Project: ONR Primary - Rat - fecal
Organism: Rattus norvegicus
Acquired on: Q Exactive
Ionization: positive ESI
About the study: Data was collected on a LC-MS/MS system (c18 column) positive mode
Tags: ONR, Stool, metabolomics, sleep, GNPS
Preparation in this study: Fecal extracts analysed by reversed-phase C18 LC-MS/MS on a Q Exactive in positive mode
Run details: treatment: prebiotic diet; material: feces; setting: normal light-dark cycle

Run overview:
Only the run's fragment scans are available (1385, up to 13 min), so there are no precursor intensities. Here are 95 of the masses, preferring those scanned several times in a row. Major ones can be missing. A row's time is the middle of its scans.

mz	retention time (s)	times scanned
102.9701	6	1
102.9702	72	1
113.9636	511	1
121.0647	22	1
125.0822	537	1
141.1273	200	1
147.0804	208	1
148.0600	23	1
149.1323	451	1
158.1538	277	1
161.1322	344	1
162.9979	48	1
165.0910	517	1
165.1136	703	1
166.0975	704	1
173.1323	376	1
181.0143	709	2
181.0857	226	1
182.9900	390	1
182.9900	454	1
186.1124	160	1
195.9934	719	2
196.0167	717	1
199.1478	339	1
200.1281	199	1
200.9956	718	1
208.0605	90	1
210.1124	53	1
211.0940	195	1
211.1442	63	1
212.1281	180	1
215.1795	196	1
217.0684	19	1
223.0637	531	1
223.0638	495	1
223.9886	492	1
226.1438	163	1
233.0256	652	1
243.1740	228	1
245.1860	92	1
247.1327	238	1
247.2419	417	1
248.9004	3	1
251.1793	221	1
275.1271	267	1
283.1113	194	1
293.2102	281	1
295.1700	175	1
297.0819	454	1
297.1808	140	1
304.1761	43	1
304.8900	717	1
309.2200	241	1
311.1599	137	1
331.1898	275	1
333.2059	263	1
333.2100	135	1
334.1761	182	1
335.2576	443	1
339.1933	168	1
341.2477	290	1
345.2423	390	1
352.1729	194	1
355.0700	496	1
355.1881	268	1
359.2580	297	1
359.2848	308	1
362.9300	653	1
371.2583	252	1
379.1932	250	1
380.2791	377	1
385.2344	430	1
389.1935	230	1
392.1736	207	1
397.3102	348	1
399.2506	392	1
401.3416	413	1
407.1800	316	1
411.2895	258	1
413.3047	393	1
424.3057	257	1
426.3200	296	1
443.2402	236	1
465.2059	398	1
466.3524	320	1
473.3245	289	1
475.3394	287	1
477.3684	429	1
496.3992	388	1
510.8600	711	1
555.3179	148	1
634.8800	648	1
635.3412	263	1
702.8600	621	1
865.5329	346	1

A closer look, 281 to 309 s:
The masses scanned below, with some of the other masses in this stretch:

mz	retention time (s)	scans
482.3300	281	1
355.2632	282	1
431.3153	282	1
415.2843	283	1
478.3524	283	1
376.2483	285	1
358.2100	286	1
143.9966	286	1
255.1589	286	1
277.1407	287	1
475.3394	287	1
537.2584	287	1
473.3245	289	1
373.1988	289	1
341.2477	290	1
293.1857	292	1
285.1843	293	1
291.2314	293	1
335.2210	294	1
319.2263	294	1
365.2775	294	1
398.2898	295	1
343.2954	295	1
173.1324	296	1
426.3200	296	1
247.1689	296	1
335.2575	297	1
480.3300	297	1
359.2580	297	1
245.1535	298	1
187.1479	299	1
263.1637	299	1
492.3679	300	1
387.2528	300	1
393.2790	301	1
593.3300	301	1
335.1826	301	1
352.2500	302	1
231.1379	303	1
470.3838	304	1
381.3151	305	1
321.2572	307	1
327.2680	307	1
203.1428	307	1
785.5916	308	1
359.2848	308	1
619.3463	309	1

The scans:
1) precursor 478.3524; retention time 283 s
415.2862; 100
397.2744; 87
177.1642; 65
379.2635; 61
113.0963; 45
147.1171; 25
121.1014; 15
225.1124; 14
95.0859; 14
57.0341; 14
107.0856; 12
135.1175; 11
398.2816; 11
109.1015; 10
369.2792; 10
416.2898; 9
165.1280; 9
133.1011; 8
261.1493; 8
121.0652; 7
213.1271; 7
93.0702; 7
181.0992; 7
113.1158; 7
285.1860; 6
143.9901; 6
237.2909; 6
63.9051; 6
Likely formula C28H44O5 ([M+NH4]+, ion C28H48NO5+).
Fragment ions:
m/z 57.0341 C3H5O+
m/z 93.0702 C7H9+
m/z 95.0859 C7H11+
m/z 107.0856 C8H11+
m/z 109.1015 C8H13+
m/z 113.0963 C7H13O+
m/z 121.0652 C8H9O+
m/z 121.1014 C9H13+
m/z 133.1011 C10H13+
m/z 135.1175 C10H15+
m/z 147.1171 C11H15+
m/z 165.1280 C11H17O+
m/z 177.1642 C13H21+
m/z 213.1271 C15H17O+
m/z 225.1124 C12H17O4+
m/z 261.1493 C16H21O3+
m/z 369.2792 C25H37O2+
m/z 379.2635 C26H35O2+
m/z 397.2744 C26H37O3+
m/z 398.2816 C26H38O3+•
m/z 415.2862 C26H39O4+

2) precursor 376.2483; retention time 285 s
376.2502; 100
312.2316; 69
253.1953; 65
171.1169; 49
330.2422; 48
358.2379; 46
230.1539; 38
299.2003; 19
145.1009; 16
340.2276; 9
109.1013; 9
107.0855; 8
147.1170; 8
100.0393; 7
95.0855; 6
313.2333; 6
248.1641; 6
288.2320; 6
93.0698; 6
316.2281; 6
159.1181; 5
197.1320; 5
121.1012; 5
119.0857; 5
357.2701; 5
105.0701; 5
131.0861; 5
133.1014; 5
Likely formula C22H33NO4 ([M+H]+, ion C22H34NO4+).
Fragment ions:
m/z 93.0698 C7H9+
m/z 95.0855 C7H11+
m/z 100.0393 C4H6NO2+
m/z 105.0701 C8H9+
m/z 107.0855 C8H11+
m/z 109.1013 C8H13+
m/z 119.0857 C9H11+
m/z 121.1012 C9H13+
m/z 131.0861 C10H11+
m/z 133.1014 C10H13+
m/z 145.1009 C11H13+
m/z 147.1170 C11H15+
m/z 171.1169 C13H15+
m/z 197.1320 C15H17+ loss of C7H17NO4
m/z 230.1539 C15H20NO+ loss of C7H14O3
m/z 248.1641 C15H22NO2+ loss of C7H12O2
m/z 253.1953 C19H25+ loss of C3H9NO4
m/z 288.2320 C19H30NO+ loss of C3H4O3
m/z 299.2003 C20H27O2+ loss of C2H7NO2
m/z 312.2316 C21H30NO+ loss of CH2O2 + H2O
m/z 316.2281 C20H30NO2+ loss of C2H4O2
m/z 330.2422 C21H32NO2+ loss of CH2O2
m/z 340.2276 C22H30NO2+ loss of 2 H2O
m/z 358.2379 C22H32NO3+ loss of H2O
m/z 376.2502 precursor

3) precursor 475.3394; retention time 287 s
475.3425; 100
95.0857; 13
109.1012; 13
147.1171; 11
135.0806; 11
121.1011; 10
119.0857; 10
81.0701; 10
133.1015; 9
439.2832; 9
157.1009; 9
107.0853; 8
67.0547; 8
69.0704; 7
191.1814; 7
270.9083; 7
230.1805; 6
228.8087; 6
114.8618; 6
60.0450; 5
Best ion formula, uncertain: C29H47O5+. This scan alone may not settle the call.
Fragment ions:
m/z 67.0547 C5H7+
m/z 69.0704 C5H9+
m/z 81.0701 C6H9+
m/z 95.0857 C7H11+
m/z 107.0853 C8H11+
m/z 109.1012 C8H13+
m/z 119.0857 C9H11+
m/z 121.1011 C9H13+
m/z 133.1015 C10H13+
m/z 135.0806 C9H11O+
m/z 147.1171 C11H15+
m/z 157.1009 C12H13+
m/z 475.3425 precursor

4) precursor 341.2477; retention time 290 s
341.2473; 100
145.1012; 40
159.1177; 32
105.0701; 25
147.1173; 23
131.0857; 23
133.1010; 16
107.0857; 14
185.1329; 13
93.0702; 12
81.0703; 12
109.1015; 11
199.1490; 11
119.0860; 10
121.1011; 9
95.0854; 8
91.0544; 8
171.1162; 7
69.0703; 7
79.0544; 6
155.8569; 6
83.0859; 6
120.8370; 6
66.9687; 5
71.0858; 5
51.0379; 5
Likely formula C23H36O4 ([M+H-2H2O]+, ion C23H33O2+). Class: Steroids and steroid derivatives.
Fragment ions:
m/z 69.0703 C5H9+
m/z 71.0858 C5H11+
m/z 79.0544 C6H7+
m/z 81.0703 C6H9+
m/z 83.0859 C6H11+
m/z 91.0544 C7H7+
m/z 93.0702 C7H9+
m/z 95.0854 C7H11+
m/z 105.0701 C8H9+
m/z 107.0857 C8H11+
m/z 109.1015 C8H13+
m/z 119.0860 C9H11+
m/z 121.1011 C9H13+
m/z 131.0857 C10H11+
m/z 133.1010 C10H13+
m/z 145.1012 C11H13+ loss of C12H20O2
m/z 147.1173 C11H15+ loss of C12H18O2
m/z 159.1177 C12H15+ loss of C11H18O2
m/z 171.1162 C13H15+ loss of C10H18O2
m/z 185.1329 C14H17+ loss of C9H16O2
m/z 199.1490 C15H19+ loss of C8H14O2
m/z 341.2473 precursor

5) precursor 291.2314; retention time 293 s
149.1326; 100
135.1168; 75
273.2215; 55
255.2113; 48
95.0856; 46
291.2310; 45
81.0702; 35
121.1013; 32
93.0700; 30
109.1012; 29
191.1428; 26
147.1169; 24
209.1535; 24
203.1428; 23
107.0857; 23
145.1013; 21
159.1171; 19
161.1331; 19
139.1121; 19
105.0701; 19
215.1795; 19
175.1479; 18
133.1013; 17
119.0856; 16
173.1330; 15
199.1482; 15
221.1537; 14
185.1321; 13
Likely formula C19H30O2 ([M+H]+, ion C19H31O2+).
Fragment ions:
m/z 81.0702 C6H9+
m/z 93.0700 C7H9+ loss of C12H22O2
m/z 95.0856 C7H11+ loss of C12H20O2
m/z 105.0701 C8H9+ loss of C11H22O2
m/z 107.0857 C8H11+ loss of C11H20O2
m/z 109.1012 C8H13+ loss of C11H18O2
m/z 119.0856 C9H11+ loss of C10H20O2
m/z 121.1013 C9H13+ loss of C10H18O2
m/z 133.1013 C10H13+ loss of C9H18O2
m/z 135.1168 C10H15+ loss of C9H16O2
m/z 139.1121 C9H15O+ loss of C10H16O
m/z 145.1013 C11H13+ loss of C8H18O2
m/z 147.1169 C11H15+ loss of C8H16O2
m/z 149.1326 C11H17+ loss of C8H14O2
m/z 159.1171 C12H15+ loss of C7H16O2
m/z 161.1331 C12H17+ loss of C7H14O2
m/z 173.1330 C13H17+ loss of C6H14O2
m/z 175.1479 C13H19+ loss of C6H12O2
m/z 191.1428 C13H19O+ loss of C6H12O
m/z 203.1428 C14H19O+ loss of C5H12O
m/z 209.1535 C13H21O2+ loss of C6H10
m/z 215.1795 C16H23+ loss of C3H8O2
m/z 221.1537 C14H21O2+ loss of C5H10
m/z 255.2113 C19H27+ loss of 2 H2O
m/z 273.2215 C19H29O+ loss of H2O
m/z 291.2310 precursor
Candidates for C19H30O2 [M+H]+, with the chance of each:
androst-5-en-3beta,17beta-diol, CC12CCC(O)CC1=CCC1C2CCC2(C)C(O)CCC12 (0.11)
none of these (0.89)

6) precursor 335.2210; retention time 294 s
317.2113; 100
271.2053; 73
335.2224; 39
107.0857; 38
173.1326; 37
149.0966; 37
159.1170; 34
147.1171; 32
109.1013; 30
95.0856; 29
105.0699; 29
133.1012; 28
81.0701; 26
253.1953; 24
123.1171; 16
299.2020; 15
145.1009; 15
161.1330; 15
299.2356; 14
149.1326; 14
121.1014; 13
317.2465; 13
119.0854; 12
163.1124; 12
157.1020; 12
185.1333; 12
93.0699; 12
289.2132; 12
Likely formula C20H30O4 ([M+H]+, ion C20H31O4+).
Fragment ions:
m/z 81.0701 C6H9+
m/z 93.0699 C7H9+
m/z 95.0856 C7H11+
m/z 105.0699 C8H9+
m/z 107.0857 C8H11+
m/z 109.1013 C8H13+
m/z 119.0854 C9H11+
m/z 121.1014 C9H13+
m/z 123.1171 C9H15+
m/z 133.1012 C10H13+
m/z 145.1009 C11H13+ loss of C9H18O4
m/z 147.1171 C11H15+ loss of C9H16O4
m/z 149.0966 C10H13O+ loss of C10H18O3
m/z 149.1326 C11H17+ loss of C9H14O4
m/z 157.1020 C12H13+ loss of C8H18O4
m/z 159.1170 C12H15+ loss of C8H16O4
m/z 161.1330 C12H17+ loss of C8H14O4
m/z 163.1124 C11H15O+ loss of C9H16O3
m/z 173.1326 C13H17+ loss of C7H14O4
m/z 185.1333 C14H17+ loss of C6H14O4
m/z 253.1953 C19H25+
m/z 271.2053 C19H27O+ loss of CH2O2 + H2O
m/z 299.2020 C20H27O2+ loss of 2 H2O
m/z 317.2113 C20H29O3+ loss of H2O
m/z 335.2224 precursor
Candidates for C20H30O4 [M+H]+, with the chance of each:
CC1(C(=O)O)CCCC2(C)C3CCC4CC3(CCC12)CC4C(=O)O (0.07)
C=CC1(C)CC(O)C2(CCC3C(C)(C(=O)O)CCCC3(C)C2=O)C1 (0.07)
none of these (0.86)

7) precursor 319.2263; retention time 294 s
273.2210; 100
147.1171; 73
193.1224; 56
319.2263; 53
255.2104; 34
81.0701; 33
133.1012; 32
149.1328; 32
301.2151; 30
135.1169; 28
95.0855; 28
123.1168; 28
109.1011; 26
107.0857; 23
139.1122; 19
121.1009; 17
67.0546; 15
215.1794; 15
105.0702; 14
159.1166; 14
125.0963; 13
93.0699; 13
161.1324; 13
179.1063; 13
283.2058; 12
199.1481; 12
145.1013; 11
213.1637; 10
Ion formula C20H31O3+; adduct and structure open. Class: Prenol lipids.
Fragment ions:
m/z 67.0546 C5H7+
m/z 81.0701 C6H9+
m/z 93.0699 C7H9+
m/z 95.0855 C7H11+
m/z 105.0702 C8H9+
m/z 107.0857 C8H11+
m/z 109.1011 C8H13+
m/z 121.1009 C9H13+ loss of C11H18O3
m/z 123.1168 C9H15+ loss of C11H16O3
m/z 125.0963 C8H13O+ loss of C12H18O2
m/z 133.1012 C10H13+ loss of C10H18O3
m/z 135.1169 C10H15+ loss of C10H16O3
m/z 139.1122 C9H15O+ loss of C11H16O2
m/z 145.1013 C11H13+ loss of C9H18O3
m/z 147.1171 C11H15+ loss of C9H16O3
m/z 149.1328 C11H17+ loss of C9H14O3
m/z 159.1166 C12H15+ loss of C8H16O3
m/z 161.1324 C12H17+ loss of C8H14O3
m/z 179.1063 C11H15O2+ loss of C9H16O
m/z 193.1224 C12H17O2+ loss of C8H14O
m/z 199.1481 C15H19+ loss of C5H12O3
m/z 213.1637 C16H21+ loss of C4H10O3
m/z 215.1794 C16H23+ loss of C4H8O3
m/z 255.2104 C19H27+ loss of CH2O2 + H2O
m/z 273.2210 C19H29O+ loss of CH2O2
m/z 283.2058 C20H27O+ loss of 2 H2O
m/z 319.2263 precursor

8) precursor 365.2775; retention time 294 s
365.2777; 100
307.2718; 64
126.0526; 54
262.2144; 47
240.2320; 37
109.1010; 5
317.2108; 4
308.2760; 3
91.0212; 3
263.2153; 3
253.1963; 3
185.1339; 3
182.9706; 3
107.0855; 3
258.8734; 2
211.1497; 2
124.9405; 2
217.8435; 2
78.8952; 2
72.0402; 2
[M+Na]+ of C19H38N2O3: Lauramidopropyl betaine, CCCCCCCCCCCC(=O)NCCC[N+](C)(C)CC(=O)[O-], or an isomer much like it. Class: Carboxylic acids and derivatives.
Fragment ions:
m/z 109.1010 C8H13+
m/z 126.0526 C4H9NNaO2+
m/z 240.2320 C15H30NO+ loss of C4H8NNaO2
m/z 262.2144 C15H29NNaO+ loss of C4H9NO2
m/z 307.2718 C17H36N2NaO+ loss of C2H2O2
m/z 365.2777 precursor

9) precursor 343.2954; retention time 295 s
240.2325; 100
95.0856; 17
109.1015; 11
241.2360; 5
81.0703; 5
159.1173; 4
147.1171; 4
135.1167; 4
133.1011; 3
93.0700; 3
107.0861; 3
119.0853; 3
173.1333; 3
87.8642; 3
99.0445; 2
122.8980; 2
Elutes with scan 8, and together they fit one molecule, C19H38N2O3, as [M+Na]+ there and [M+H]+ here. That would make the ion C19H39N2O3+.
Fragment ions:
m/z 81.0703 C6H9+
m/z 95.0856 C7H11+
m/z 109.1015 C8H13+
m/z 240.2325 C15H30NO+ loss of C4H9NO2

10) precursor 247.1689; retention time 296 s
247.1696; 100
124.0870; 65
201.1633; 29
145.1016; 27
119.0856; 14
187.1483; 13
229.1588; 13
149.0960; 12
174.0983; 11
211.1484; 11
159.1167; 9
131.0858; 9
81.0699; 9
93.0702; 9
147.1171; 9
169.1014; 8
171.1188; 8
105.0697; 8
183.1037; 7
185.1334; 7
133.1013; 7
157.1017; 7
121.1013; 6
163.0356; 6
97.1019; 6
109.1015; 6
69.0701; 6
Ion formula C16H23O2+; adduct and structure open. This scan alone may not settle the call.
Fragment ions:
m/z 69.0701 C5H9+ loss of C11H14O2
m/z 81.0699 C6H9+ loss of C10H14O2
m/z 93.0702 C7H9+ loss of C9H14O2
m/z 97.1019 C7H13+ loss of C9H10O2
m/z 105.0697 C8H9+ loss of C8H14O2
m/z 109.1015 C8H13+ loss of C8H10O2
m/z 119.0856 C9H11+ loss of C7H12O2
m/z 121.1013 C9H13+ loss of C7H10O2
m/z 131.0858 C10H11+ loss of C6H12O2
m/z 133.1013 C10H13+ loss of C6H10O2
m/z 145.1016 C11H13+ loss of C5H10O2
m/z 147.1171 C11H15+ loss of C5H8O2
m/z 149.0960 C10H13O+ loss of C6H10O
m/z 157.1017 C12H13+ loss of C4H10O2
m/z 159.1167 C12H15+ loss of C4H8O2
m/z 169.1014 C13H13+
m/z 185.1334 C14H17+ loss of C2H6O2
m/z 187.1483 C14H19+ loss of C2H4O2
m/z 201.1633 C15H21+ loss of CH2O2
m/z 211.1484 C16H19+ loss of 2 H2O
m/z 229.1588 C16H21O+ loss of H2O
m/z 247.1696 precursor

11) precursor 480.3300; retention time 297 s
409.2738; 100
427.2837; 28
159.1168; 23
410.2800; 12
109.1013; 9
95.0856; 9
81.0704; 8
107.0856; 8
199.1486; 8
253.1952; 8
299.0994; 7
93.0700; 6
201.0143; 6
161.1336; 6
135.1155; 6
Likely formula C27H42O6 ([M+NH4]+, ion C27H46NO6+). Class: Steroids and steroid derivatives.
Fragment ions:
m/z 81.0704 C6H9+
m/z 93.0700 C7H9+
m/z 95.0856 C7H11+
m/z 107.0856 C8H11+
m/z 109.1013 C8H13+
m/z 159.1168 C12H15+
m/z 199.1486 C15H19+
m/z 253.1952 C19H25+
m/z 409.2738 C27H37O3+
m/z 427.2837 C27H39O4+ loss of 2 H2O + NH3

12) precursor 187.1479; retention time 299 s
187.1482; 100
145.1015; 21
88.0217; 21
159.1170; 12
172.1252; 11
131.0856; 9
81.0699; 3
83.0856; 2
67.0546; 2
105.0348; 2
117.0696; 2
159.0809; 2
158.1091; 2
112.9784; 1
Ion formula C14H19+; adduct and structure open.
Fragment ions:
m/z 67.0546 C5H7+ loss of C9H12
m/z 81.0699 C6H9+ loss of C8H10
m/z 83.0856 C6H11+ loss of C8H8
m/z 117.0696 C9H9+ loss of C5H10
m/z 131.0856 C10H11+ loss of C4H8
m/z 145.1015 C11H13+ loss of C3H6
m/z 159.1170 C12H15+ loss of C2H4
m/z 172.1252 C13H16+•
m/z 187.1482 precursor

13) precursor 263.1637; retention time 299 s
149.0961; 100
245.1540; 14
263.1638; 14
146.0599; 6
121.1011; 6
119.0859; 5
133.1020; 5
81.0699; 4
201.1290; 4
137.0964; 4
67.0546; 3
Ion formula C16H23O3+; adduct and structure open.
Fragment ions:
m/z 81.0699 C6H9+ loss of C10H14O3
m/z 119.0859 C9H11+ loss of C7H12O3
m/z 121.1011 C9H13+ loss of C7H10O3
m/z 133.1020 C10H13+ loss of C6H10O3
m/z 149.0961 C10H13O+ loss of C6H10O2
m/z 245.1540 C16H21O2+ loss of H2O
m/z 263.1638 precursor

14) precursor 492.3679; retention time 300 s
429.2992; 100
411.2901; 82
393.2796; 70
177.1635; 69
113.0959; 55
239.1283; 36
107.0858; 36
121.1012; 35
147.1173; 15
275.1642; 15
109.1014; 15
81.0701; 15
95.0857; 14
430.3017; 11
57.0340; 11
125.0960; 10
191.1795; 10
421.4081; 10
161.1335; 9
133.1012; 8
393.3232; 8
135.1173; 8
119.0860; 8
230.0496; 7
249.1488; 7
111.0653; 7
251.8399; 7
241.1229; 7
Ion formula C29H50NO5+; adduct and structure open.
Fragment ions:
m/z 57.0340 C3H5O+
m/z 81.0701 C6H9+
m/z 95.0857 C7H11+
m/z 107.0858 C8H11+
m/z 109.1014 C8H13+
m/z 113.0959 C7H13O+
m/z 119.0860 C9H11+
m/z 121.1012 C9H13+
m/z 125.0960 C8H13O+
m/z 133.1012 C10H13+
m/z 135.1173 C10H15+
m/z 147.1173 C11H15+
m/z 161.1335 C12H17+
m/z 177.1635 C13H21+
m/z 191.1795 C14H23+
m/z 239.1283 C13H19O4+
m/z 241.1229 C16H17O2+
m/z 249.1488 C15H21O3+
m/z 275.1642 C17H23O3+
m/z 393.2796 C27H37O2+
m/z 411.2901 C27H39O3+
m/z 429.2992 C27H41O4+

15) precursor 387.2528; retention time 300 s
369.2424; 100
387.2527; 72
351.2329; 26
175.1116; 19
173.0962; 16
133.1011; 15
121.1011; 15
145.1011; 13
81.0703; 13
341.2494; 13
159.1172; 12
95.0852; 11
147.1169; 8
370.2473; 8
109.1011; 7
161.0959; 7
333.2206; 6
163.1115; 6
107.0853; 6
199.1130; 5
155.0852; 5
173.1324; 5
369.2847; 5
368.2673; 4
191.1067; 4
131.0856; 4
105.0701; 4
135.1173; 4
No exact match. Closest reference: Muricholic acid, CC(CCC(=O)O)C1CCC2C3C(O)C(O)C4CC(O)CCC4(C)C3CCC12C ([M+H-2H2O]+ 373.2737), shifted by +13.9793 (+O -H2). That gives C24H35O4+. Treat the relationship as a lead only.
Fragment ions:
m/z 81.0703 C6H9+
m/z 95.0852 C7H11+
m/z 105.0701 C8H9+
m/z 107.0853 C8H11+
m/z 109.1011 C8H13+
m/z 121.1011 C9H13+
m/z 131.0856 C10H11+
m/z 133.1011 C10H13+
m/z 135.1173 C10H15+
m/z 145.1011 C11H13+
m/z 147.1169 C11H15+
m/z 159.1172 C12H15+
m/z 161.0959 C11H13O+
m/z 163.1115 C11H15O+
m/z 173.0962 C12H13O+
m/z 173.1324 C13H17+
m/z 175.1116 C12H15O+
m/z 191.1067 C12H15O2+ loss of C12H20O2
m/z 333.2206 C24H29O+ loss of 3 H2O
m/z 351.2329 C24H31O2+ loss of 2 H2O
m/z 369.2424 C24H33O3+ loss of H2O
m/z 387.2527 precursor

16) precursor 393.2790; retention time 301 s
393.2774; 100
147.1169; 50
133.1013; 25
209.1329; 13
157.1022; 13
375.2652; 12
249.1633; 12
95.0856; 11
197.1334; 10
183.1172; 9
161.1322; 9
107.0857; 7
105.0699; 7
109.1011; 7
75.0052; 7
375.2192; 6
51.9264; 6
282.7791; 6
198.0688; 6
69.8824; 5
Best ion formula, uncertain: C27H37O2+.
Fragment ions:
m/z 95.0856 C7H11+
m/z 105.0699 C8H9+
m/z 107.0857 C8H11+
m/z 109.1011 C8H13+
m/z 133.1013 C10H13+
m/z 147.1169 C11H15+
m/z 157.1022 C12H13+
m/z 161.1322 C12H17+
m/z 183.1172 C14H15+
m/z 197.1334 C15H17+ loss of C12H20O2
m/z 209.1329 C16H17+ loss of C11H20O2
m/z 249.1633 C19H21+ loss of C8H16O2
m/z 393.2774 precursor

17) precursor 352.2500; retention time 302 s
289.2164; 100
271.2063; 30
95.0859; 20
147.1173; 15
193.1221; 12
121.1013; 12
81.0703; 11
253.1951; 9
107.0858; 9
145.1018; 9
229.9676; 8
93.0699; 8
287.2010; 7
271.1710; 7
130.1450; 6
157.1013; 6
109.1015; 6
Likely formula C20H30O4 ([M+NH4]+, ion C20H34NO4+).
Fragment ions:
m/z 81.0703 C6H9+
m/z 93.0699 C7H9+
m/z 95.0859 C7H11+
m/z 107.0858 C8H11+
m/z 109.1015 C8H13+
m/z 121.1013 C9H13+
m/z 145.1018 C11H13+
m/z 147.1173 C11H15+
m/z 157.1013 C12H13+
m/z 193.1221 C12H17O2+ loss of C8H17NO2
m/z 253.1951 C19H25+
m/z 271.2063 C19H27O+
m/z 287.2010 C19H27O2+
m/z 289.2164 C19H29O2+ loss of CH5NO2

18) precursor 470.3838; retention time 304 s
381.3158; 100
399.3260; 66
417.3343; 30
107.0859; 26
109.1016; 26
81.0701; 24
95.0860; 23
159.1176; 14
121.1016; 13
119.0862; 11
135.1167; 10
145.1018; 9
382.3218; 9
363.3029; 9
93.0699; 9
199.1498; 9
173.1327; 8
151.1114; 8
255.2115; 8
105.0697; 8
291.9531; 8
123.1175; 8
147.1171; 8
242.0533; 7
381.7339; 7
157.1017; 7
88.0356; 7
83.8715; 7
Likely formula C27H48O5 ([M+NH4]+, ion C27H52NO5+). Class: Steroids and steroid derivatives.
Fragment ions:
m/z 81.0701 C6H9+
m/z 93.0699 C7H9+
m/z 95.0860 C7H11+
m/z 105.0697 C8H9+
m/z 107.0859 C8H11+
m/z 109.1016 C8H13+
m/z 119.0862 C9H11+
m/z 121.1016 C9H13+
m/z 123.1175 C9H15+
m/z 135.1167 C10H15+
m/z 145.1018 C11H13+
m/z 147.1171 C11H15+
m/z 151.1114 C10H15O+
m/z 157.1017 C12H13+
m/z 159.1176 C12H15+
m/z 173.1327 C13H17+
m/z 255.2115 C19H27+
m/z 381.3158 C27H41O+
m/z 399.3260 C27H43O2+
Candidates for C27H48O5 [M+NH4]+, with the chance of each:
5beta-Bufol, CC(CCCC(C)(O)CO)C1CCC2C3C(O)CC4CC(O)CCC4(C)C3CC(O)C12C (0.09)
5alpha-cholestan-3beta,6alpha,8beta,15alpha,24S-triol, CC(C)C(O)CCC(C)C1CC(O)C2C1(C)CCC1C3(C)CCC(O)CC3C(O)CC12O (0.06)
none of these (0.85)

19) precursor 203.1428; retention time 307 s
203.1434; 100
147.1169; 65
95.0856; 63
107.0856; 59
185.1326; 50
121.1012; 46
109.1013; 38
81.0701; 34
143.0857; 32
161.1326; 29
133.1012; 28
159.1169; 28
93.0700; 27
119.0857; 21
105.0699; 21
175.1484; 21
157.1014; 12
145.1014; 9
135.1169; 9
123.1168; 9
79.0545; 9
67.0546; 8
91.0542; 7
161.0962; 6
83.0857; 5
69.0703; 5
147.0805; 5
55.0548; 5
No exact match. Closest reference: 1-methyl-4-(6-methylhept-5-en-2-yl)-2,3-dioxabicyclo[2.2.2]oct-5-ene, CC(C)=CCCC(C)C12C=CC(C)(CC1)OO2 ([M+H-H2O]+ 219.1743), shifted by -16.0313 (-CH4). That gives C14H19O+. Treat the relationship as a lead only.
Fragment ions:
m/z 55.0548 C4H7+ loss of C10H12O
m/z 67.0546 C5H7+ loss of C9H12O
m/z 69.0703 C5H9+ loss of C9H10O
m/z 79.0545 C6H7+ loss of C8H12O
m/z 81.0701 C6H9+ loss of C8H10O
m/z 83.0857 C6H11+ loss of C8H8O
m/z 91.0542 C7H7+ loss of C7H12O
m/z 93.0700 C7H9+ loss of C7H10O
m/z 95.0856 C7H11+ loss of C7H8O
m/z 105.0699 C8H9+ loss of C6H10O
m/z 107.0856 C8H11+ loss of C6H8O
m/z 109.1013 C8H13+ loss of C6H6O
m/z 119.0857 C9H11+ loss of C5H8O
m/z 121.1012 C9H13+ loss of C5H6O
m/z 123.1168 C9H15+ loss of C5H4O
m/z 133.1012 C10H13+ loss of C4H6O
m/z 135.1169 C10H15+ loss of C4H4O
m/z 143.0857 C11H11+ loss of C3H8O
m/z 145.1014 C11H13+ loss of C3H6O
m/z 147.0805 C10H11O+ loss of C4H8
m/z 147.1169 C11H15+ loss of C3H4O
m/z 157.1014 C12H13+ loss of C2H6O
m/z 159.1169 C12H15+ loss of C2H4O
m/z 161.0962 C11H13O+ loss of C3H6
m/z 161.1326 C12H17+ loss of C2H2O
m/z 175.1484 C13H19+ loss of CO
m/z 185.1326 C14H17+ loss of H2O
m/z 203.1434 precursor

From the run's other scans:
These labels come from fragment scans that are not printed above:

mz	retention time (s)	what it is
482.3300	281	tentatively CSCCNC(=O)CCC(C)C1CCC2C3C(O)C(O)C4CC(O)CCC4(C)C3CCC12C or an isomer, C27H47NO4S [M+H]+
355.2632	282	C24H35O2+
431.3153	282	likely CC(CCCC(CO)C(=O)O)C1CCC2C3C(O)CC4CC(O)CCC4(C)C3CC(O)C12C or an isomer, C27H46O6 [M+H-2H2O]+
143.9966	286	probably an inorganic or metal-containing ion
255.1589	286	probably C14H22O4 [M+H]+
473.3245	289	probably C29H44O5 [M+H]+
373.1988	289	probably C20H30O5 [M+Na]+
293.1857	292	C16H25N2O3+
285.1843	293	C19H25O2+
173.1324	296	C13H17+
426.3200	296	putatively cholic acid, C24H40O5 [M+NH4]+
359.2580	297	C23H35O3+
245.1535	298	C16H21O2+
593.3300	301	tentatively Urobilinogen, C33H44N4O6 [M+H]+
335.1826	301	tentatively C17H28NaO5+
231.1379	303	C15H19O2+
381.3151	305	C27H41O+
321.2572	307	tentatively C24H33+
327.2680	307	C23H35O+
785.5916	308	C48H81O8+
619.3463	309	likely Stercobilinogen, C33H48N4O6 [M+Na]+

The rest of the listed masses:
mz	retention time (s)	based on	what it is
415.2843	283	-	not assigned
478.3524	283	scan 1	probably C28H44O5 [M+NH4]+
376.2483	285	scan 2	probably C22H33NO4 [M+H]+
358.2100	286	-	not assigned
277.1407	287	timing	probably [M+Na]+ of the molecule that gives 255.1589 (C14H22O4)
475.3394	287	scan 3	tentatively C29H47O5+
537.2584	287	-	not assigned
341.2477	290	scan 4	probably C23H36O4 [M+H-2H2O]+
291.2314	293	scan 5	probably C19H30O2 [M+H]+
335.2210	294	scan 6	probably C20H30O4 [M+H]+
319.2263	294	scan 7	C20H31O3+
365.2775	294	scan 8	Lauramidopropyl betaine or an isomer, C19H38N2O3 [M+Na]+, usually a lab contaminant
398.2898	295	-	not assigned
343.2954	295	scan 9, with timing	probably [M+H]+ of the molecule that gives 365.2775 (Lauramidopropyl betaine or an isomer), usually a lab contaminant
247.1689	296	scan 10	probably C16H23O2+
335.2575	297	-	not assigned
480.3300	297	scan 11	probably C27H42O6 [M+NH4]+
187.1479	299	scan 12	C14H19+
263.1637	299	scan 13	C16H23O3+
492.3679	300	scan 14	C29H50NO5+
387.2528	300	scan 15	C24H35O4+
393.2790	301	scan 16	tentatively C27H37O2+
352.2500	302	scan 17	probably C20H30O4 [M+NH4]+
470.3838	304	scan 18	probably C27H48O5 [M+NH4]+
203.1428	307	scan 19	C14H19O+
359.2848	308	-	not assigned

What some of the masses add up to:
- At 286 s, 2 masses probably come from one molecule, C14H22O4: 255.1589 [M+H]+ and 277.1407 [M+Na]+.
- At 294 s, 2 masses probably come from one molecule, Lauramidopropyl betaine or an isomer (C19H38N2O3), usually a lab contaminant: 365.2775 [M+Na]+ and 343.2954 [M+H]+.